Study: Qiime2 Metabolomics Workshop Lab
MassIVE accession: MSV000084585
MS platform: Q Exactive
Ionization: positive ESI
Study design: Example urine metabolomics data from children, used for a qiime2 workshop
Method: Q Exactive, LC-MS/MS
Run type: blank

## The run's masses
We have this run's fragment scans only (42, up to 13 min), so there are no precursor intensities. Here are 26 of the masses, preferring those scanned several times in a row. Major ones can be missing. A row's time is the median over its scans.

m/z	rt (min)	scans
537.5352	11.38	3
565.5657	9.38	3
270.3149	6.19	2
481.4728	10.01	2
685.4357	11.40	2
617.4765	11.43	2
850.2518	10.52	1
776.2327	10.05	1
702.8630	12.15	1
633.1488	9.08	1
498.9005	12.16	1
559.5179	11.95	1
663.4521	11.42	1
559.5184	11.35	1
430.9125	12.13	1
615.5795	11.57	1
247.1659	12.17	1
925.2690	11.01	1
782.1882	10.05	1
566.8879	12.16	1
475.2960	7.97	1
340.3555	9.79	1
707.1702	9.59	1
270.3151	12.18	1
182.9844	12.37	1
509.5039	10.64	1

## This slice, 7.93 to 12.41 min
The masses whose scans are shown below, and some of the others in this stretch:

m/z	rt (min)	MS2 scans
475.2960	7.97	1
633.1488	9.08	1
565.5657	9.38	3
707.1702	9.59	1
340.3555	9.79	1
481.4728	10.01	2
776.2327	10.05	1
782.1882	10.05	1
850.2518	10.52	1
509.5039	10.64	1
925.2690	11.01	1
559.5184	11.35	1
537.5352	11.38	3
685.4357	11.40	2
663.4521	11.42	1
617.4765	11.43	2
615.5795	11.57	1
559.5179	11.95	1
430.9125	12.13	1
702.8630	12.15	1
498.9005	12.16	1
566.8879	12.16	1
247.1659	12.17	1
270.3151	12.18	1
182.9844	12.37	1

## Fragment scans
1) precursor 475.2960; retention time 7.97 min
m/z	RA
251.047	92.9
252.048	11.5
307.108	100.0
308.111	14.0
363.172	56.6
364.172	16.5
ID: [M+H]+ of C28H43O4P; best candidate, uncertain: bis(2,4-ditert-butylphenyl) hydrogen phosphate, CC(C)(C)c1ccc(OP(=O)(O)Oc2ccc(C(C)(C)C)cc2C(C)(C)C)c(C(C)(C)C)c1.
Peak assignments: 307.108 C16H20O4P+ (C12H24 lost); 363.172 C20H28O4P+ (C8H16 lost)
Chance of each structure for C28H43O4P [M+H]+: bis(2,4-ditert-butylphenyl) hydrogen phosphate, CC(C)(C)c1ccc(OP(=O)(O)Oc2ccc(C(C)(C)C)cc2C(C)(C)C)c(C(C)(C)C)c1, p=0.56; none of these, p=0.44

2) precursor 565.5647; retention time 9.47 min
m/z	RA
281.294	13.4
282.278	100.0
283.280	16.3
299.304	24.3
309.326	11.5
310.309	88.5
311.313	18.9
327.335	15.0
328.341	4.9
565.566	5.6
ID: [M+H]+ of C36H72N2O2; probably N-[2-(hexadecanoylamino)ethyl]octadecanamide, CCCCCCCCCCCCCCCCCC(=O)NCCNC(=O)CCCCCCCCCCCCCCC or a near isomer.
Peak assignments: 281.294 C18H37N2+; 282.278 C18H36NO+; 299.304 C18H39N2O+; 309.326 C20H41N2+; 310.309 C20H40NO+; 327.335 C20H43N2O+; 565.566 C36H73N2O2+ (precursor)

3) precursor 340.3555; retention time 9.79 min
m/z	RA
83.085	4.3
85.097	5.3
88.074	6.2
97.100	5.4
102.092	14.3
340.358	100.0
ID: Likely formula C22H45NO ([M+H]+, ion C22H46NO+).
Peak assignments: 83.085 C6H11+; 88.074 C4H10NO+; 97.100 C7H13+; 102.092 C5H12NO+; 340.358 C22H46NO+ (precursor)
Chance of each structure for C22H45NO [M+H]+: Docosanamide, CCCCCCCCCCCCCCCCCCCCCC(N)=O, p=0.42; none of these, p=0.58

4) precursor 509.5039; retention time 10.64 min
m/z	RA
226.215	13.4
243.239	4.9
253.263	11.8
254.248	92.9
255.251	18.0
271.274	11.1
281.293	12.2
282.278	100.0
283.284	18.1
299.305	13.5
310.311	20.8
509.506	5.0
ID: [M+H]+ of C32H64N2O2; a weak lead is N-[2-(tetradecanoylamino)ethyl]hexadecanamide, CCCCCCCCCCCCCCCC(=O)NCCNC(=O)CCCCCCCCCCCCC or something close to it. Class: Fatty Acyls.
Peak assignments: 226.215 C14H28NO+; 253.263 C16H33N2+; 254.248 C16H32NO+; 271.274 C16H35N2O+; 281.293 C18H37N2+; 282.278 C18H36NO+; 299.305 C18H39N2O+; 310.311 C20H40NO+ (C12H25NO lost); 509.506 C32H65N2O2+ (precursor)

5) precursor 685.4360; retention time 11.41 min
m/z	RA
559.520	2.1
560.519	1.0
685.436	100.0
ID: The ion is C42H63NaO4P+. This ion alone may not settle the call.

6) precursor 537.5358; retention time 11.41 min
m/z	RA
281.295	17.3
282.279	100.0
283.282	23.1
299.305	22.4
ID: [M+H]+ of C34H68N2O2; a weak lead is N-[2-(hexadecanoylamino)ethyl]hexadecanamide, CCCCCCCCCCCCCCCC(=O)NCCNC(=O)CCCCCCCCCCCCCCC or something close to it. Class: Fatty Acyls.
Peak assignments: 281.295 C18H37N2+; 282.279 C18H36NO+; 299.305 C18H39N2O+

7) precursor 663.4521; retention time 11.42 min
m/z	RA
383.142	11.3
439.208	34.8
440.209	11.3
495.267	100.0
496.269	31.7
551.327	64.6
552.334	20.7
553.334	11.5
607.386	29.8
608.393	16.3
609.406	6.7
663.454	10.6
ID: Putatively Tris(2,4-di-tert-butylphenyl)phosphate (C42H63O4P, [M+H]+): CC(C)(C)c1ccc(OP(=O)(Oc2ccc(C(C)(C)C)cc2C(C)(C)C)Oc2ccc(C(C)(C)C)cc2C(C)(C)C)c(C(C)(C)C)c1.
Peak assignments: 383.142 C22H24O4P+; 495.267 C30H40O4P+ (C12H24 lost); 551.327 C34H48O4P+ (C8H16 lost); 663.454 C42H64O4P+ (precursor)

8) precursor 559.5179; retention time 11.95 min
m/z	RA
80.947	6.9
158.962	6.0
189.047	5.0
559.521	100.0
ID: Likely inorganic or metal-containing ion. A better scan would help confirm this.

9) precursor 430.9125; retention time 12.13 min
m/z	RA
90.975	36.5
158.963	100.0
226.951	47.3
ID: Likely salt cluster ion.

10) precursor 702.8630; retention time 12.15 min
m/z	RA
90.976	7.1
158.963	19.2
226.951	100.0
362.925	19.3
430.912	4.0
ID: Likely salt cluster ion. A better scan would help confirm this.

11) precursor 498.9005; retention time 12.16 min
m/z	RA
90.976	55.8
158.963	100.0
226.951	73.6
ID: Likely salt cluster ion.

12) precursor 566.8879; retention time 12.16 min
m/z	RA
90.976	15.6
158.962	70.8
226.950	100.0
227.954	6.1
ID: Likely salt cluster ion.

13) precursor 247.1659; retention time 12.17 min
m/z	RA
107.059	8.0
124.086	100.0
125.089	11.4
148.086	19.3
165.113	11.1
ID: Best ion formula, uncertain: C12H19N6+.
Peak assignments: 107.059 C6H7N2+ (C6H12N4 lost); 124.086 C6H10N3+ (C6H9N3 lost); 148.086 C8H10N3+ (C4H9N3 lost); 165.113 C8H13N4+ (C4H6N2 lost)

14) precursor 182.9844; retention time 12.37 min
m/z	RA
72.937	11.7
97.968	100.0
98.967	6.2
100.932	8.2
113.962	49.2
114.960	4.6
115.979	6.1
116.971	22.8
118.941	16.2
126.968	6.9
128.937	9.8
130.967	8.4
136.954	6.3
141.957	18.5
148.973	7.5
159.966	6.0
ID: Likely inorganic or metal-containing ion.

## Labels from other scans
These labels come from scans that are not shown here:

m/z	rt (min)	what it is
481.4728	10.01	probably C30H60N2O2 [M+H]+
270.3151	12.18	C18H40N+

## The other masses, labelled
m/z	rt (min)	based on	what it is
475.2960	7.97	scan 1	tentatively bis(2,4-ditert-butylphenyl) hydrogen phosphate, C28H43O4P [M+H]+, usually a lab contaminant
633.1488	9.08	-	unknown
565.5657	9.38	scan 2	likely N-[2-(hexadecanoylamino)ethyl]octadecanamide or an isomer, C36H72N2O2 [M+H]+, usually a lab contaminant
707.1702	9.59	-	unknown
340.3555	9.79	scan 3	probably C22H45NO [M+H]+
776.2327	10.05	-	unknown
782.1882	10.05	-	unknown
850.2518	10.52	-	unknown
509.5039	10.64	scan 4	tentatively N-[2-(tetradecanoylamino)ethyl]hexadecanamide or an isomer, C32H64N2O2 [M+H]+, usually a lab contaminant
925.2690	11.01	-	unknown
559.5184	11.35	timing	probably [M+Na]+ of the molecule that gives 537.5352 (tentatively N-[2-(hexadecanoylamino)ethyl]hexadecanamide or an isomer), usually a lab contaminant
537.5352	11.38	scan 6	tentatively N-[2-(hexadecanoylamino)ethyl]hexadecanamide or an isomer, C34H68N2O2 [M+H]+, usually a lab contaminant
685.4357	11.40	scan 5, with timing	probably [M+Na]+ of the molecule that gives 663.4521 (putatively Tris(2,4-di-tert-butylphenyl)phosphate), usually a lab contaminant
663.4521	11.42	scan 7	putatively Tris(2,4-di-tert-butylphenyl)phosphate, C42H63O4P [M+H]+, usually a lab contaminant
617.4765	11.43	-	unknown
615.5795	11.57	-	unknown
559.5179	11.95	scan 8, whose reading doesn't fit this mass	unknown
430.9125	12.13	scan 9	probably a salt cluster ion
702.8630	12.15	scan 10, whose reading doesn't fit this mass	unknown
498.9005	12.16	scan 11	probably a salt cluster ion
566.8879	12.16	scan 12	probably a salt cluster ion
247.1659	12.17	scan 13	tentatively C12H19N6+
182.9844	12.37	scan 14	probably an inorganic or metal-containing ion

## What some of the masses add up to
- At 11.38 min, 2 masses probably come from one molecule, tentatively N-[2-(hexadecanoylamino)ethyl]hexadecanamide or an isomer (C34H68N2O2), usually a lab contaminant: 537.5352 [M+H]+ and 559.5184 [M+Na]+.
- At 11.42 min, 2 masses probably come from one molecule, putatively Tris(2,4-di-tert-butylphenyl)phosphate (C42H63O4P), usually a lab contaminant: 663.4521 [M+H]+ and 685.4357 [M+Na]+.